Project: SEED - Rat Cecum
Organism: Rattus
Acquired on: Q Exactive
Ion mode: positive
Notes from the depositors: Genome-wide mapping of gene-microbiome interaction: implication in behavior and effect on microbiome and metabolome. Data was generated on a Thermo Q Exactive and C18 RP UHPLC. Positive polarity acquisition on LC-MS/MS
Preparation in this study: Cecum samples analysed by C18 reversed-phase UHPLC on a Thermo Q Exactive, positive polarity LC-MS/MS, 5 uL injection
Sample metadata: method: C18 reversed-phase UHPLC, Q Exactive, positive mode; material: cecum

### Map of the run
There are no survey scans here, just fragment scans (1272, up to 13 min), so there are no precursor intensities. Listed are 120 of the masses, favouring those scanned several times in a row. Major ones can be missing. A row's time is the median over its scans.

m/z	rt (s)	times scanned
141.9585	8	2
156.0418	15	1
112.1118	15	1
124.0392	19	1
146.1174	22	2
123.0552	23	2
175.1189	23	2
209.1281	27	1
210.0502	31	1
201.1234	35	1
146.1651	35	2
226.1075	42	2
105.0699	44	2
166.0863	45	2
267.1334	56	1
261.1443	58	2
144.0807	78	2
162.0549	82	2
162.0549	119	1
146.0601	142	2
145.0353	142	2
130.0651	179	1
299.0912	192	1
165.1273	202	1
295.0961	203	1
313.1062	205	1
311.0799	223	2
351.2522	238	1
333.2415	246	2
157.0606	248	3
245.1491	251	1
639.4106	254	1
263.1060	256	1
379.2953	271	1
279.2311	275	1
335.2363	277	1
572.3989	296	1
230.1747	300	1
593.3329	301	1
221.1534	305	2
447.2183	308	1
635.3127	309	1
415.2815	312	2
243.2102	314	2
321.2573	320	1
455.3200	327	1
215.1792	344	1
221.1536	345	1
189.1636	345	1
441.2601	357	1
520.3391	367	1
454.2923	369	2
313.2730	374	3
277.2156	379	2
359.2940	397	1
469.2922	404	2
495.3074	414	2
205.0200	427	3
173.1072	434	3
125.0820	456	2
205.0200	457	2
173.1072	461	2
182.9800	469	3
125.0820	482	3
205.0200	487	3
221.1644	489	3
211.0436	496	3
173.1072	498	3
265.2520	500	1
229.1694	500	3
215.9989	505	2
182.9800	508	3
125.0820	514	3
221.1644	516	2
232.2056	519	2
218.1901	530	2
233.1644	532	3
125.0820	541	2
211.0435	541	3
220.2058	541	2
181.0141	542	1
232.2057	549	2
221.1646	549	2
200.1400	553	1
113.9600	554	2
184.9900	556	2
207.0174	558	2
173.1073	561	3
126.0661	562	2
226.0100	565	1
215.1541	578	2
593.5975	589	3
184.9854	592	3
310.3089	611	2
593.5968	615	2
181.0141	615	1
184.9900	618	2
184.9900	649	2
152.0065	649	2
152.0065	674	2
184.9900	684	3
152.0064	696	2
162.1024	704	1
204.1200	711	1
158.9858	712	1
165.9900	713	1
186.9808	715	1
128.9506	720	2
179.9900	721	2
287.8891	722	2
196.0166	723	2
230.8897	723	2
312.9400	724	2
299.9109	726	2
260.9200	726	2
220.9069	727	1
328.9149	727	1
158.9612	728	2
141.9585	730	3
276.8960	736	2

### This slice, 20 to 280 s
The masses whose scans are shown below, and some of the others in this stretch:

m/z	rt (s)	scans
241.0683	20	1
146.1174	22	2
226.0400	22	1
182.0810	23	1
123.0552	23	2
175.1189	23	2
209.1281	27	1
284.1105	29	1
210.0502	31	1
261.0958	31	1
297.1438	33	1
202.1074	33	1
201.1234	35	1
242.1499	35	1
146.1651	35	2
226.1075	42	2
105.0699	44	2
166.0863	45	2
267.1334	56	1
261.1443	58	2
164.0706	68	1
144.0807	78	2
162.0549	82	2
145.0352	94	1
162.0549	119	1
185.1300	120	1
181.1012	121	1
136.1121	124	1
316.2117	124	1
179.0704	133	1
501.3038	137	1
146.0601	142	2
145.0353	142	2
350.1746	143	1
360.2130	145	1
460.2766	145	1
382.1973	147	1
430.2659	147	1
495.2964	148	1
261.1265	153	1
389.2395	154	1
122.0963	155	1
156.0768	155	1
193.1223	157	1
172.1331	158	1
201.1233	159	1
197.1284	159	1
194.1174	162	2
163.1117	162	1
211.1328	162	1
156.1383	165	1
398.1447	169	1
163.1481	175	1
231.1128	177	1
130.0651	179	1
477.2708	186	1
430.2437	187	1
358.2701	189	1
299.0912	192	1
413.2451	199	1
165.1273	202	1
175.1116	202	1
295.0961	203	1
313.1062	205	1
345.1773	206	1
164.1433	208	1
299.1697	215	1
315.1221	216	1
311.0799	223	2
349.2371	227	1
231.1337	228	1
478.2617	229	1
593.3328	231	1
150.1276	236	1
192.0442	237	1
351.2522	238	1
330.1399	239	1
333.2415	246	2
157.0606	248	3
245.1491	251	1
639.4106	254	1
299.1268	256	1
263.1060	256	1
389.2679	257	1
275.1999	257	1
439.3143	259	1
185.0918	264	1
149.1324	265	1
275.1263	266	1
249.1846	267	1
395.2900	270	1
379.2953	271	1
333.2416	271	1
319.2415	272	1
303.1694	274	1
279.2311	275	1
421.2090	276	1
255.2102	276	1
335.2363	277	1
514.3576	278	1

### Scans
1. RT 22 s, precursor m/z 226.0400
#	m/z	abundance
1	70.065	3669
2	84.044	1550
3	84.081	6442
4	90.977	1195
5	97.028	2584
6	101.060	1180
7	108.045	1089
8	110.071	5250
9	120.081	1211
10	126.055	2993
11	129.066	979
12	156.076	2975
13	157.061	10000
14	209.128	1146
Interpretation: Small ions: 110.071 C5H8N3+, 84.081 C5H10N+, 70.065 C4H8N+. Commonly read as 110.071 (histidine immonium), 84.081 (lysine or pipecolate immonium), 70.065 (proline immonium), though other structures fit.

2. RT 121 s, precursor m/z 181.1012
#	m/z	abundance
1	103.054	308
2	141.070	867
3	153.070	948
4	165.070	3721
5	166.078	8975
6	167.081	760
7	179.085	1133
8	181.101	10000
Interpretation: Ion formula C14H13+; adduct and structure open. (p = 1.00).
Peak formulas, by exact mass: 141.070 C11H9+ | 153.070 C12H9+ | 165.070 C13H9+ | 166.078 C13H10+• | 181.101 precursor

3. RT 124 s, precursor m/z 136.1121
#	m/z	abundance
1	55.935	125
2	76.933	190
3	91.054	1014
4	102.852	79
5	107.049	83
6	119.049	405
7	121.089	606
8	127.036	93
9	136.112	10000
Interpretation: Ion formula C9H14N+; adduct and structure open. (p = 1.00).
Peak formulas, by exact mass: 91.054 C7H7+ | 121.089 C8H11N+• | 136.112 precursor

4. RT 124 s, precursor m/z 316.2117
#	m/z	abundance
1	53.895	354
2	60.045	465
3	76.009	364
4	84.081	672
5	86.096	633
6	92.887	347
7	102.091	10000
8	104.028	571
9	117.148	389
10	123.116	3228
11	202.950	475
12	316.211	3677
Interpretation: Likely formula C16H29NO5 ([M+H]+, ion C16H30NO5+). (p = 0.93). Likely class: Fatty Acyls.
Peak formulas, by exact mass: 60.045 C2H6NO+ | 84.081 C5H10N+ | 86.096 C5H12N+ | 102.091 C5H12NO+ | 123.116 C9H15+ | 316.211 precursor
Structure candidates for C16H29NO5 [M+H]+, most likely first: COC(=O)CCC(=O)OCCN1C(C)(C)CC(O)CC1(C)C: 0.10 | CC1(C)CC(OC(=O)CCCC(=O)O)CC(C)(C)N1CCO (in silico): 0.04 | COC(=O)CCC(=O)OC1CC(C)(C)N(CCO)C(C)(C)C1 (in silico): 0.04 | other: 0.82

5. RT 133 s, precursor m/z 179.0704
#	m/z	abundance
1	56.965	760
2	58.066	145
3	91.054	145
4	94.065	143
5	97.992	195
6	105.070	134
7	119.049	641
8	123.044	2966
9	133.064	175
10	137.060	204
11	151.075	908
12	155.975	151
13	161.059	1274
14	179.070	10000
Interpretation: Likely formula C10H10O3 ([M+H]+, ion C10H11O3+). (p = 0.93).
Peak formulas, by exact mass: 91.054 C7H7+ | 105.070 C8H9+ | 119.049 C8H7O+ | 123.044 C7H7O2+ | 133.064 C9H9O+ | 137.060 C8H9O2+ | 151.075 C9H11O2+ | 161.059 C10H9O2+ | 179.070 precursor
Structure candidates for C10H10O3 [M+H]+, most likely first: 5,6-dihydroxy-2-methyl-2,3-dihydroinden-1-one, CC1Cc2cc(O)c(O)cc2C1=O: 0.18 | 3-(3,4-dihydroxyphenyl)-2-methylprop-2-enal, CC(C=O)=Cc1ccc(O)c(O)c1: 0.04 | 6,7-dihydroxy-3,4-dihydro-2H-naphthalen-1-one, O=C1CCCc2cc(O)c(O)cc21: 0.03 | other: 0.75

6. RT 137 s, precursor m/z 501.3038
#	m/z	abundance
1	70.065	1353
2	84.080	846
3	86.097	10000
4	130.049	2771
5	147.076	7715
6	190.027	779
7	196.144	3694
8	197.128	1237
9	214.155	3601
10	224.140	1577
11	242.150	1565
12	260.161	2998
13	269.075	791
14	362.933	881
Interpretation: Likely formula C22H40N6O7 ([M+H]+, ion C22H41N6O7+). (p = 0.95). Likely class: Polypeptides.
Peak formulas, by exact mass: 70.065 C4H8N+ | 84.080 C5H10N+ | 86.097 C5H12N+ | 130.049 C5H8NO3+ | 147.076 C5H11N2O3+ | 196.144 C10H18N3O+ | 197.128 C10H17N2O2+ | 214.155 C10H20N3O2+ | 224.140 C11H18N3O2+ | 242.150 C11H20N3O3+ | 260.161 C11H22N3O4+
Structure candidates for C22H40N6O7 [M+H]+, most likely first: CC(C)CC(NC(=O)C(N)CCC(N)=O)C(=O)NC(CC(C)C)C(=O)NC(CCC(N)=O)C(=O)O (in silico): 0.11 | CCC(C)C(NC(=O)C(N)CCC(N)=O)C(=O)NC(CC(C)C)C(=O)NC(CCC(N)=O)C(=O)O (in silico): 0.04 | other: 0.85

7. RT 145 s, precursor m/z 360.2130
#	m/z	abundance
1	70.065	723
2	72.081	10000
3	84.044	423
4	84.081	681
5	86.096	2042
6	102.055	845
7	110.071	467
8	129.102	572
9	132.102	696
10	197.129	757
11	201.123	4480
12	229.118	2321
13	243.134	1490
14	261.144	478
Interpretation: Likely formula C16H29N3O6 ([M+H]+, ion C16H30N3O6+). (p = 0.99).
Peak formulas, by exact mass: 70.065 C4H8N+ | 72.081 C4H10N+ | 84.044 C4H6NO+ | 84.081 C5H10N+ | 86.096 C5H12N+ | 102.055 C4H8NO2+ | 110.071 C5H8N3+ | 129.102 C6H13N2O+ | 132.102 C6H14NO2+ | 197.129 C10H17N2O2+ | 201.123 C9H17N2O3+ | 229.118 C10H17N2O4+ | 243.134 C11H19N2O4+ | 261.144 C11H21N2O5+

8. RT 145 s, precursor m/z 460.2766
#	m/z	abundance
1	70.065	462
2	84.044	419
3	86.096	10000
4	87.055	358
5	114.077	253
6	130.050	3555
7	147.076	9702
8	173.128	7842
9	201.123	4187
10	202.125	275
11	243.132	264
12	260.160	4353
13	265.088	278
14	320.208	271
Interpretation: Likely formula C20H37N5O7 ([M+H]+, ion C20H38N5O7+). (p = 1.00).
Peak formulas, by exact mass: 70.065 C4H8N+ | 84.044 C4H6NO+ | 86.096 C5H12N+ | 130.050 C5H8NO3+ | 147.076 C5H11N2O3+ | 173.128 C8H17N2O2+ | 201.123 C9H17N2O3+ | 260.160 C11H22N3O4+

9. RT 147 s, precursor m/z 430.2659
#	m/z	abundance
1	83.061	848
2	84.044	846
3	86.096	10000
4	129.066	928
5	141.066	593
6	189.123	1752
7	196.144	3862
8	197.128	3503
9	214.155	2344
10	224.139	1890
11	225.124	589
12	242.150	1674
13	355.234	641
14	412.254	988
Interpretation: Likely formula C19H35N5O6 ([M+H]+, ion C19H36N5O6+). (p = 0.90).
Peak formulas, by exact mass: 83.061 C4H7N2+ | 84.044 C4H6NO+ | 86.096 C5H12N+ | 129.066 C5H9N2O2+ | 141.066 C6H9N2O2+ | 189.123 C8H17N2O3+ | 196.144 C10H18N3O+ | 197.128 C10H17N2O2+ | 214.155 C10H20N3O2+ | 224.139 C11H18N3O2+ | 225.124 C11H17N2O3+ | 242.150 C11H20N3O3+ | 355.234 C17H31N4O4+ | 412.254 C19H34N5O5+
Structure candidates for C19H35N5O6 [M+H]+, most likely first: CC(C)CC(NC(=O)C(N)CCC(N)=O)C(=O)NC(CC(C)C)C(=O)NCC(=O)O: 0.17 | other: 0.83

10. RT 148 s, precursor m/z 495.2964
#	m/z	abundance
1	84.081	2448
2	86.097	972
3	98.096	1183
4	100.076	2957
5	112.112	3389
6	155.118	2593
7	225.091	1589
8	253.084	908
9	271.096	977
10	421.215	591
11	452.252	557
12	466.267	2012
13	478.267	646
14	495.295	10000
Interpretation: Likely formula C28H38N4O4 ([M+H]+, ion C28H39N4O4+). (p = 0.95). Likely class: Macrolactams.
Peak formulas, by exact mass: 84.081 C5H10N+ | 86.097 C5H12N+ | 98.096 C6H12N+ | 100.076 C5H10NO+ | 112.112 C7H14N+ | 155.118 C8H15N2O+ | 225.091 C15H13O2+ | 253.084 C14H11N3O2+• | 271.096 C16H15O4+ | 495.295 precursor
Structure candidates for C28H38N4O4 [M+H]+, most likely first: O=C1CC2NCCCNCCCCN(CCCN1)C(=O)CCc1ccc(O)c(c1)Oc1ccc2cc1 (in silico): 0.17 | O=C1CC2NCCCNCCCCN(CCCN1)C(=O)C(Cc1ccc(O)cc1)c1cc2ccc1O (in silico): 0.03 | other: 0.80

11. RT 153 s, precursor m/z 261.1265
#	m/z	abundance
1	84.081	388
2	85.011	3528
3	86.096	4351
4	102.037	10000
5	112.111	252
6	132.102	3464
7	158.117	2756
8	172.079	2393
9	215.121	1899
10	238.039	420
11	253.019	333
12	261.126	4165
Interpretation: Likely formula C11H20N2O3S ([M+H]+, ion C11H21N2O3S+). (p = 0.99). Likely class: Carboxylic acids and derivatives.
Peak formulas, by exact mass: 85.011 C4H5S+ | 86.096 C5H12N+ | 102.037 C4H8NS+ | 132.102 C6H14NO2+ | 158.117 C8H16NO2+ | 172.079 C8H14NOS+ | 215.121 C10H19N2OS+ | 261.126 precursor

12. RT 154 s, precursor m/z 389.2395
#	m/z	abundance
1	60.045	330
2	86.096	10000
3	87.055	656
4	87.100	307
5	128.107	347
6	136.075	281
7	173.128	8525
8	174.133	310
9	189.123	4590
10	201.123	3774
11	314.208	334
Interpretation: Likely formula C17H32N4O6 ([M+H]+, ion C17H33N4O6+). (p = 0.98). Likely class: Polypeptides.
Peak formulas, by exact mass: 86.096 C5H12N+ | 87.055 C3H7N2O+ | 173.128 C8H17N2O2+ | 189.123 C8H17N2O3+ | 201.123 C9H17N2O3+
Structure candidates for C17H32N4O6 [M+H]+, most likely first: CC(C)CC(NC(=O)C(N)CO)C(=O)NC(CC(C)C)C(=O)NCC(=O)O (in silico): 0.12 | CCC(C)C(NC(=O)C(N)CO)C(=O)NC(CC(C)C)C(=O)NCC(=O)O (in silico): 0.03 | other: 0.85

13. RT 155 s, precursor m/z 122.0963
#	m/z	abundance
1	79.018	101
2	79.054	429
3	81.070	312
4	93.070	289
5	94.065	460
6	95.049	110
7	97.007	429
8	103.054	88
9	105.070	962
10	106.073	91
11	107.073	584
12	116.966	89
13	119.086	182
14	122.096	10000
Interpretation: Ion formula C8H12N+; adduct and structure open. (p = 1.00).
Peak formulas, by exact mass: 79.054 C6H7+ | 81.070 C6H9+ | 93.070 C7H9+ | 94.065 C6H8N+ | 105.070 C8H9+ | 107.073 C7H9N+• | 122.096 precursor

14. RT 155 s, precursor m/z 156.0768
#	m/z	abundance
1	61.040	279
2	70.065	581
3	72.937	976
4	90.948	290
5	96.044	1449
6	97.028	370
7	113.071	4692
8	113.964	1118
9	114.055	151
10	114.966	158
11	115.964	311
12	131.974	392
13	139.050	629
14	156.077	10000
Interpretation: Likely formula C6H9N3O2 ([M+H]+, ion C6H10N3O2+). (p = 0.94). Likely class: Diazines.
Peak formulas, by exact mass: 70.065 C4H8N+ | 96.044 C5H6NO+ | 97.028 C5H5O2+ | 113.071 C5H9N2O+ | 139.050 C6H7N2O2+ | 156.077 precursor
Structure candidates for C6H9N3O2 [M+H]+, most likely first: 6-amino-5-ethyl-1H-pyrimidine-2,4-dione, CCc1c(N)[nH]c(=O)[nH]c1=O: 0.30 | other: 0.70

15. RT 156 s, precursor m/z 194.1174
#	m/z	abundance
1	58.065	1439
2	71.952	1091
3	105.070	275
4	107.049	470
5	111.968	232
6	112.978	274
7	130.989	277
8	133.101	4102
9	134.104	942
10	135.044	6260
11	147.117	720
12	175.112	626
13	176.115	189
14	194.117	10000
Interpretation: Ion formula C11H16NO2+; adduct and structure open. (p = 0.99).
Peak formulas, by exact mass: 58.065 C3H8N+ | 105.070 C8H9+ | 107.049 C7H7O+ | 133.101 C10H13+ | 135.044 C8H7O2+ | 194.117 precursor

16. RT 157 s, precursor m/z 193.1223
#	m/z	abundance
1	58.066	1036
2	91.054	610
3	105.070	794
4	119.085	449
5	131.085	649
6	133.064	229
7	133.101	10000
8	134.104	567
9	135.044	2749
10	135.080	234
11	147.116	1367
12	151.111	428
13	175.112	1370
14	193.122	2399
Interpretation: Ion formula C12H17O2+; adduct and structure open. (p = 1.00).
Peak formulas, by exact mass: 91.054 C7H7+ | 105.070 C8H9+ | 119.085 C9H11+ | 131.085 C10H11+ | 133.101 C10H13+ | 135.044 C8H7O2+ | 147.116 C11H15+ | 151.111 C10H15O+ | 175.112 C12H15O+ | 193.122 precursor

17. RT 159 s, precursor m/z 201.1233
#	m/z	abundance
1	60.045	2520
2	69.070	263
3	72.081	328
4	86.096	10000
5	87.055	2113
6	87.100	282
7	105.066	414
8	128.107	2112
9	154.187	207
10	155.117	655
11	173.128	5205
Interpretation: Likely formula C9H16N2O3 ([M+H]+, ion C9H17N2O3+). (p = 0.87). Likely class: Carboxylic acids and derivatives.
Peak formulas, by exact mass: 60.045 C2H6NO+ | 86.096 C5H12N+ | 87.055 C3H7N2O+ | 105.066 C3H9N2O2+ | 128.107 C7H14NO+ | 155.117 C8H15N2O+ | 173.128 C8H17N2O2+
Structure candidates for C9H16N2O3 [M+H]+, most likely first: Cyclo-(Ile-Ser), CCC(C)C1NC(=O)C(CO)NC1=O: 0.22 | CC(C)CC1N=C(O)C(CO)N=C1O: 0.19 | other: 0.59

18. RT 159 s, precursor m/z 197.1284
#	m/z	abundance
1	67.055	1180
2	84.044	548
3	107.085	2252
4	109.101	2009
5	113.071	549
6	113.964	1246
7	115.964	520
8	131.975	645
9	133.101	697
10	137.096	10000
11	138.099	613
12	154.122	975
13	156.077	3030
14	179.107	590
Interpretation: Ion formula C10H17N2O2+; adduct and structure open. (p = 0.97).
Peak formulas, by exact mass: 67.055 C5H7+ | 84.044 C4H6NO+ | 107.085 C8H11+ | 109.101 C8H13+ | 113.071 C5H9N2O+ | 137.096 C9H13O+ | 154.122 C9H16NO+

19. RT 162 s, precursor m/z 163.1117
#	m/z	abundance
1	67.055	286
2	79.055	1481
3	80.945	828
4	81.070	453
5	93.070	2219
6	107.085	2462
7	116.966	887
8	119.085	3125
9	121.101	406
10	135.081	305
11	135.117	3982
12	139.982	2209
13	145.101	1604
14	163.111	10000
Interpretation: Ion formula C11H15O+; adduct and structure open. (p = 1.00).
Peak formulas, by exact mass: 67.055 C5H7+ | 79.055 C6H7+ | 81.070 C6H9+ | 93.070 C7H9+ | 107.085 C8H11+ | 119.085 C9H11+ | 121.101 C9H13+ | 135.081 C9H11O+ | 135.117 C10H15+ | 145.101 C11H13+ | 163.111 precursor

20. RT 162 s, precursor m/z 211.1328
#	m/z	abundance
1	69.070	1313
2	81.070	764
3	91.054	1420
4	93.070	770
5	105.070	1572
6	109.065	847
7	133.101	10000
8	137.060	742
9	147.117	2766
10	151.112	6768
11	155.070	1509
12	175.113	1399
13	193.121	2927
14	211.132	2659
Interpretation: Neutral formula C12H18O3 ([M+H]+); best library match Jasmonic acid, SMILES C(C(=O)O)C1CCC(=O)C1CC=CCC. Compound class: Lipids and lipid-like molecules / Fatty Acyls.
Peak formulas, by exact mass: 69.070 C5H9+ from *CC=CCC | 81.070 C6H9+ | 91.054 C7H7+ | 93.070 C7H9+ | 105.070 C8H9+ | 109.065 C7H9O+ | 133.101 C10H13+ | 137.060 C8H9O2+ | 147.117 C11H15+ | 151.112 C10H15O+ from *C1CCC(=O)C1CC=CCC | 155.070 C8H11O3+ from *CC1C(=O)CCC1CC(=O)O | 175.113 C12H15O+ | 193.121 C12H17O2+ | 211.132 precursor

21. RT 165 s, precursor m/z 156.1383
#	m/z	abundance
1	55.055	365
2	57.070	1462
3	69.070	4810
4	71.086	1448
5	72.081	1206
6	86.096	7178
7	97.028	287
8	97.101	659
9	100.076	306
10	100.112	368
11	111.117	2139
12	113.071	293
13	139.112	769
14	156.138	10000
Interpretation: Ion formula C9H18NO+; adduct and structure open. (p = 1.00).
Peak formulas, by exact mass: 55.055 C4H7+ | 57.070 C4H9+ | 69.070 C5H9+ | 71.086 C5H11+ | 72.081 C4H10N+ | 86.096 C5H12N+ | 97.101 C7H13+ | 100.076 C5H10NO+ | 100.112 C6H14N+ | 111.117 C8H15+ | 139.112 C9H15O+ | 156.138 precursor

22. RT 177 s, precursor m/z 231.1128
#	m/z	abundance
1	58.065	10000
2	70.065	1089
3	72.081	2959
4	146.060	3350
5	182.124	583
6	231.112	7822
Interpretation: Likely formula C13H14N2O2 ([M+H]+, ion C13H15N2O2+). (p = 0.90).
Peak formulas, by exact mass: 58.065 C3H8N+ | 70.065 C4H8N+ | 72.081 C4H10N+ | 146.060 C9H8NO+ | 231.112 precursor

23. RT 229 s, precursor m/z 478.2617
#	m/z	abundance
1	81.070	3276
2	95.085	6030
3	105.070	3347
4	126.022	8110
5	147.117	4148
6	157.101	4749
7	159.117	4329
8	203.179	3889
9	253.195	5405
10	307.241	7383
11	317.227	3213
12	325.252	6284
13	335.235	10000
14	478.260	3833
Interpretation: Ion formula C26H40NO5S+; adduct and structure open. (p = 1.00). Likely class: Steroids and steroid derivatives.
Peak formulas, by exact mass: 81.070 C6H9+ | 95.085 C7H11+ | 105.070 C8H9+ | 126.022 C2H8NO3S+ | 147.117 C11H15+ | 157.101 C12H13+ | 159.117 C12H15+ | 203.179 C15H23+ | 253.195 C19H25+ | 307.241 C23H31+ | 317.227 C24H29+ | 325.252 C23H33O+ | 478.260 precursor

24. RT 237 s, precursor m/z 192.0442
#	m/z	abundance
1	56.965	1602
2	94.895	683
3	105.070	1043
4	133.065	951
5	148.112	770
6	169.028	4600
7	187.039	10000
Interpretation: Unknown.

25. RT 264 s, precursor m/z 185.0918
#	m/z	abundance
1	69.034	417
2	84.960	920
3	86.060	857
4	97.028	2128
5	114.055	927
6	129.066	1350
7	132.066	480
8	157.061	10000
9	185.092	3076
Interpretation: Ion formula C8H13N2O3+; adduct and structure open. (p = 1.00).
Peak formulas, by exact mass: 69.034 C4H5O+ | 86.060 C4H8NO+ | 97.028 C5H5O2+ | 114.055 C5H8NO2+ | 129.066 C5H9N2O2+ | 132.066 C5H10NO3+ | 157.061 C6H9N2O3+ | 185.092 precursor

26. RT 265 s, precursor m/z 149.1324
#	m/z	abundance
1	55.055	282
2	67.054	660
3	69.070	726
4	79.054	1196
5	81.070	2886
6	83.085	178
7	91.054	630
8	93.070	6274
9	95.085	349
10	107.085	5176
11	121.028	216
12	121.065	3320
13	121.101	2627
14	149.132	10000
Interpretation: Ion formula C11H17+; adduct and structure open. (p = 1.00).
Peak formulas, by exact mass: 55.055 C4H7+ | 67.054 C5H7+ | 69.070 C5H9+ | 79.054 C6H7+ | 81.070 C6H9+ | 91.054 C7H7+ | 93.070 C7H9+ | 95.085 C7H11+ | 107.085 C8H11+ | 121.101 C9H13+ | 149.132 precursor

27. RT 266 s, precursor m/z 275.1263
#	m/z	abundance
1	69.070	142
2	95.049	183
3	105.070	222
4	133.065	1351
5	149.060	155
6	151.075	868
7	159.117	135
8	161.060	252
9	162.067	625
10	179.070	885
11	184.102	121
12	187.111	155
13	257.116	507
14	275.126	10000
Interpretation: Ion formula C16H19O4+; adduct and structure open. (p = 0.99).
Peak formulas, by exact mass: 69.070 C5H9+ | 95.049 C6H7O+ | 105.070 C8H9+ | 133.065 C9H9O+ | 149.060 C9H9O2+ | 151.075 C9H11O2+ | 159.117 C12H15+ | 161.060 C10H9O2+ | 162.067 C10H10O2+• | 179.070 C10H11O3+ | 187.111 C13H15O+ | 257.116 C16H17O3+ | 275.126 precursor

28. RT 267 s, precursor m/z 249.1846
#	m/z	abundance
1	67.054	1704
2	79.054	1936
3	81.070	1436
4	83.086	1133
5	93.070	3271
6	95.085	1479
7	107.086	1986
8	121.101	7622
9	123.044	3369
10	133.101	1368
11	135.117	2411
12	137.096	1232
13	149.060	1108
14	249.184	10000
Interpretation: Ion formula C16H25O2+; adduct and structure open. (p = 1.00).
Peak formulas, by exact mass: 67.054 C5H7+ | 79.054 C6H7+ | 81.070 C6H9+ | 83.086 C6H11+ | 93.070 C7H9+ | 95.085 C7H11+ | 107.086 C8H11+ | 121.101 C9H13+ | 123.044 C7H7O2+ | 133.101 C10H13+ | 135.117 C10H15+ | 137.096 C9H13O+ | 149.060 C9H9O2+ | 249.184 precursor

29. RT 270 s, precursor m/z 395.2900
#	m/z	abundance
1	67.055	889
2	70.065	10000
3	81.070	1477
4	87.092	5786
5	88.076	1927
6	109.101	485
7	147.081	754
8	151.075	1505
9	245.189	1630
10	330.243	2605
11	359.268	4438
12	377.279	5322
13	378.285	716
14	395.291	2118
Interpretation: Likely formula C22H38N2O4 ([M+H]+, ion C22H39N2O4+). (p = 0.83).
Peak formulas, by exact mass: 67.055 C5H7+ | 70.065 C4H8N+ | 81.070 C6H9+ | 87.092 C4H11N2+ | 88.076 C4H10NO+ | 109.101 C8H13+ | 147.081 C10H11O+ | 151.075 C9H11O2+ | 245.189 C17H25O+ | 330.243 C21H32NO2+ | 359.268 C22H35N2O2+ | 377.279 C22H37N2O3+ | 395.291 precursor

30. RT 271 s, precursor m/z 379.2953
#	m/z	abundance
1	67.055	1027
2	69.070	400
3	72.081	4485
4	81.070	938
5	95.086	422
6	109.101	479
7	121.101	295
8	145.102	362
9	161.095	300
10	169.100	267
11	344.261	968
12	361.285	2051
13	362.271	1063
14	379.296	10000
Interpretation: Likely formula C22H38N2O3 ([M+H]+, ion C22H39N2O3+). (p = 0.79).
Peak formulas, by exact mass: 67.055 C5H7+ | 69.070 C5H9+ | 72.081 C4H10N+ | 81.070 C6H9+ | 95.086 C7H11+ | 109.101 C8H13+ | 121.101 C9H13+ | 145.102 C11H13+ | 161.095 C11H13O+ | 169.100 C13H13+ | 361.285 C22H37N2O2+ | 379.296 precursor

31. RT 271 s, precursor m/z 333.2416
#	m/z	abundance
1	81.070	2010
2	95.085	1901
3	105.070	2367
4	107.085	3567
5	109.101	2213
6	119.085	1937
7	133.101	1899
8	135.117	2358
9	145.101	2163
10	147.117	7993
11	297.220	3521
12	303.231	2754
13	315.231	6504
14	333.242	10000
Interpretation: Likely formula C21H32O3 ([M+H]+, ion C21H33O3+). (p = 0.85). Likely class: Steroids and steroid derivatives.
Peak formulas, by exact mass: 81.070 C6H9+ | 95.085 C7H11+ | 105.070 C8H9+ | 107.085 C8H11+ | 109.101 C8H13+ | 119.085 C9H11+ | 133.101 C10H13+ | 135.117 C10H15+ | 145.101 C11H13+ | 147.117 C11H15+ | 297.220 C21H29O+ | 303.231 C20H31O2+ | 315.231 C21H31O2+ | 333.242 precursor

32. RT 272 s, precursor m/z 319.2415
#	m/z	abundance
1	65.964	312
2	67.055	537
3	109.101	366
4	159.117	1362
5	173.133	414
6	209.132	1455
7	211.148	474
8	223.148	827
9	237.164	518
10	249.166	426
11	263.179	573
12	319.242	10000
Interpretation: Ion formula probably C24H31+. (p = 0.77).
Peak formulas, by exact mass: 67.055 C5H7+ | 109.101 C8H13+ | 159.117 C12H15+ | 173.133 C13H17+ | 209.132 C16H17+ | 211.148 C16H19+ | 223.148 C17H19+ | 237.164 C18H21+ | 263.179 C20H23+ | 319.242 precursor

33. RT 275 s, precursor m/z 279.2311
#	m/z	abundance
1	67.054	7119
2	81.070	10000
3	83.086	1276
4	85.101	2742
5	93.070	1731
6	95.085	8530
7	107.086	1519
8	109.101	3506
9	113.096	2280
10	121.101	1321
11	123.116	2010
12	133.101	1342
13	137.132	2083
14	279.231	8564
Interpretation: Ion formula C18H31O2+; adduct and structure open. (p = 1.00). Likely class: Fatty Acyls.
Peak formulas, by exact mass: 67.054 C5H7+ | 81.070 C6H9+ | 83.086 C6H11+ | 85.101 C6H13+ | 93.070 C7H9+ | 95.085 C7H11+ | 107.086 C8H11+ | 109.101 C8H13+ | 113.096 C7H13O+ | 121.101 C9H13+ | 123.116 C9H15+ | 133.101 C10H13+ | 137.132 C10H17+ | 279.231 precursor

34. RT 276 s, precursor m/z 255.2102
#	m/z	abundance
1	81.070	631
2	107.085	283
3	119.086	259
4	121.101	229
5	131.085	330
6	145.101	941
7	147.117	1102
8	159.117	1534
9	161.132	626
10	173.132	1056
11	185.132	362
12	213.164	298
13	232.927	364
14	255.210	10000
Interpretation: Ion formula C19H27+; adduct and structure open. (p = 1.00). Likely class: Steroids and steroid derivatives.
Peak formulas, by exact mass: 81.070 C6H9+ | 107.085 C8H11+ | 119.086 C9H11+ | 121.101 C9H13+ | 131.085 C10H11+ | 145.101 C11H13+ | 147.117 C11H15+ | 159.117 C12H15+ | 161.132 C12H17+ | 173.132 C13H17+ | 185.132 C14H17+ | 213.164 C16H21+ | 255.210 precursor
Structure candidates for C19H30O2 [M+H-2H2O]+, most likely first: CC12C=CCC1C1C(O)CC3CC(O)CCC3(C)C1CC2: 0.10 | other: 0.90

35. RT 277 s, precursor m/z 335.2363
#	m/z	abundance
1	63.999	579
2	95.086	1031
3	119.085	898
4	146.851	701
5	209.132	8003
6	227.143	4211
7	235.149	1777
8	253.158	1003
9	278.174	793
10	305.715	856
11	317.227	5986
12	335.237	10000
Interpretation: Ion formula probably C24H31O+. (p = 0.70).
Peak formulas, by exact mass: 95.086 C7H11+ | 119.085 C9H11+ | 209.132 C16H17+ | 227.143 C16H19O+ | 235.149 C18H19+ | 253.158 C18H21O+ | 317.227 C24H29+ | 335.237 precursor

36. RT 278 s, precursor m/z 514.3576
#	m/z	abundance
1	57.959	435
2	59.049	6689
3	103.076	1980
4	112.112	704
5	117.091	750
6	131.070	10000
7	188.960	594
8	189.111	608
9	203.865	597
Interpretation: Likely formula C24H48O10 ([M+NH4]+, ion C24H52NO10+). (p = 0.98).
Peak formulas, by exact mass: 59.049 C3H7O+ | 103.076 C5H11O2+ | 117.091 C6H13O2+ | 131.070 C6H11O3+
Structure candidates for C24H48O10 [M+NH4]+, most likely first: CC(O)COC(C)COC(C)COC(C)COC(C)COC(C)COC(C)COC(C)C(=O)O (in silico): 0.16 | CC(O)COC(C)COC(C)COC(C)C(=O)OC(C)COC(C)COC(C)COC(C)CO: 0.08 | CC(O)COC(C)COC(C)COC(C)COC(C)COC(C)COC(C)COCCC(=O)O: 0.04 | other: 0.72

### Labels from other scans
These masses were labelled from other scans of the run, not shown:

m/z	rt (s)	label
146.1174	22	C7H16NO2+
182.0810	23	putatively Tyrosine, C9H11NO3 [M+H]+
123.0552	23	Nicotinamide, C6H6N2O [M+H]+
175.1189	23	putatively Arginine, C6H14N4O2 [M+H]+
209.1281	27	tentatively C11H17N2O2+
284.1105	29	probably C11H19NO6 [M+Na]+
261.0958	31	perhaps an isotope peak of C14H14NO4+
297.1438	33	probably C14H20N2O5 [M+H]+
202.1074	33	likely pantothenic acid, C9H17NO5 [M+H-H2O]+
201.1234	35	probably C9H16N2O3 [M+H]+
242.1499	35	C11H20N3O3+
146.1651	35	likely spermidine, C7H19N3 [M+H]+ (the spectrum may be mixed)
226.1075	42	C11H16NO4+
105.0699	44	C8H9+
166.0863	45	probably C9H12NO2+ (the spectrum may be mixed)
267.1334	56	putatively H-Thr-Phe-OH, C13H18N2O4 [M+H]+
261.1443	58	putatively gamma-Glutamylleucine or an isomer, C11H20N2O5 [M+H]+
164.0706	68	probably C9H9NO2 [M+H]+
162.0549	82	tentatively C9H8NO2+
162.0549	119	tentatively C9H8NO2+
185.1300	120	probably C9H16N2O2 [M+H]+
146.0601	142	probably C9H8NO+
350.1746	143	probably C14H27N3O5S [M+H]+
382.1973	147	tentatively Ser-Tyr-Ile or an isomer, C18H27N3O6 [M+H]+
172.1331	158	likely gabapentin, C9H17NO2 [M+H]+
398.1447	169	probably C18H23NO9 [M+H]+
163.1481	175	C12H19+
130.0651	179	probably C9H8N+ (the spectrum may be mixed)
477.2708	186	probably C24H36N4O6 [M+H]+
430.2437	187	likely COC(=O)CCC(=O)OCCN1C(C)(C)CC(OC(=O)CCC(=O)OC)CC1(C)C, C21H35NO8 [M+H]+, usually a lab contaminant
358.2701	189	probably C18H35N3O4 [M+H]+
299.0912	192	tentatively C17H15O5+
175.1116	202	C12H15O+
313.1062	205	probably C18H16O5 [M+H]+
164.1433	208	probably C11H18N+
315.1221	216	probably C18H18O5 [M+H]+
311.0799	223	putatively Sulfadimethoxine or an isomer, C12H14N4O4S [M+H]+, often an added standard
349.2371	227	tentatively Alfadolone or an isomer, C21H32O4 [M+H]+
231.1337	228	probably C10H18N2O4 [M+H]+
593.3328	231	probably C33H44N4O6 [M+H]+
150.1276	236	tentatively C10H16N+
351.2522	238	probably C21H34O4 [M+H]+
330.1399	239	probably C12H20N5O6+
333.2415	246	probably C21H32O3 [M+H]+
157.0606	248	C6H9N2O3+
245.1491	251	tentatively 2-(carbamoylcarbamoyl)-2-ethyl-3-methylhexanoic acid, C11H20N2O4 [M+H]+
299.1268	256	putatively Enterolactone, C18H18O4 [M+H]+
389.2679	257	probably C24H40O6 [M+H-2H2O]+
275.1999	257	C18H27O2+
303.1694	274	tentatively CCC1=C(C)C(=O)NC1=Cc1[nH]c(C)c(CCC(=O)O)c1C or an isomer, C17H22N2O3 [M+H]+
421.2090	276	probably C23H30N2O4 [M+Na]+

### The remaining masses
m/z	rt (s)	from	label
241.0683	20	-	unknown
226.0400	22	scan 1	unknown
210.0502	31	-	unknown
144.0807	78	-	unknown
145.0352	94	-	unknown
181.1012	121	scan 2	C14H13+
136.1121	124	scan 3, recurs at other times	C9H14N+ (perhaps background, or a peak's tail)
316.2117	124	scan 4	probably C16H29NO5 [M+H]+
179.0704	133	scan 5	probably C10H10O3 [M+H]+
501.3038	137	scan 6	probably C22H40N6O7 [M+H]+
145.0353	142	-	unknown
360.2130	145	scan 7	probably C16H29N3O6 [M+H]+
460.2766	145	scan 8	probably C20H37N5O7 [M+H]+
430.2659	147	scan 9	probably C19H35N5O6 [M+H]+
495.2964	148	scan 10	probably C28H38N4O4 [M+H]+
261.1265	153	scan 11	probably C11H20N2O3S [M+H]+
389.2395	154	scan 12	probably C17H32N4O6 [M+H]+
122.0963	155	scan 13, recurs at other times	C8H12N+ (perhaps background, or a peak's tail)
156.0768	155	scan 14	probably C6H9N3O2 [M+H]+
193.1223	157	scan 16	C12H17O2+
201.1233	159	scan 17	probably C9H16N2O3 [M+H]+
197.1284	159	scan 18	C10H17N2O2+
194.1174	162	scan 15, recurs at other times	C11H16NO2+ (perhaps background, or a peak's tail)
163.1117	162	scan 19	C11H15O+
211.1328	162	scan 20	putatively Jasmonic acid, C12H18O3 [M+H]+
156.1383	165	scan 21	C9H18NO+
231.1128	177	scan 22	probably C13H14N2O2 [M+H]+
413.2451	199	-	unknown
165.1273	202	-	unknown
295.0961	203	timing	probably [M+H-H2O]+ of the molecule that gives 313.1062 (C18H16O5)
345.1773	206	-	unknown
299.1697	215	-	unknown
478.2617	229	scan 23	C26H40NO5S+
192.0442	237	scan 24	unknown
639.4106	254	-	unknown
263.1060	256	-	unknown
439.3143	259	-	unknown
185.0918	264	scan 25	C8H13N2O3+
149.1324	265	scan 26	C11H17+
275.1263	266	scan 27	C16H19O4+
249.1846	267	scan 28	C16H25O2+
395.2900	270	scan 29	probably C22H38N2O4 [M+H]+
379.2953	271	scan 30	probably C22H38N2O3 [M+H]+
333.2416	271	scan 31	probably C21H32O3 [M+H]+
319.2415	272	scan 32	tentatively C24H31+
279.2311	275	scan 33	C18H31O2+
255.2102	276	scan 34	C19H27+
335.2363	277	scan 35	tentatively C24H31O+
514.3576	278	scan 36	probably C24H48O10 [M+NH4]+

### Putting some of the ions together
- At 205 s, 2 masses probably come from one molecule, C18H16O5: 313.1062 [M+H]+ and 295.0961 [M+H-H2O]+.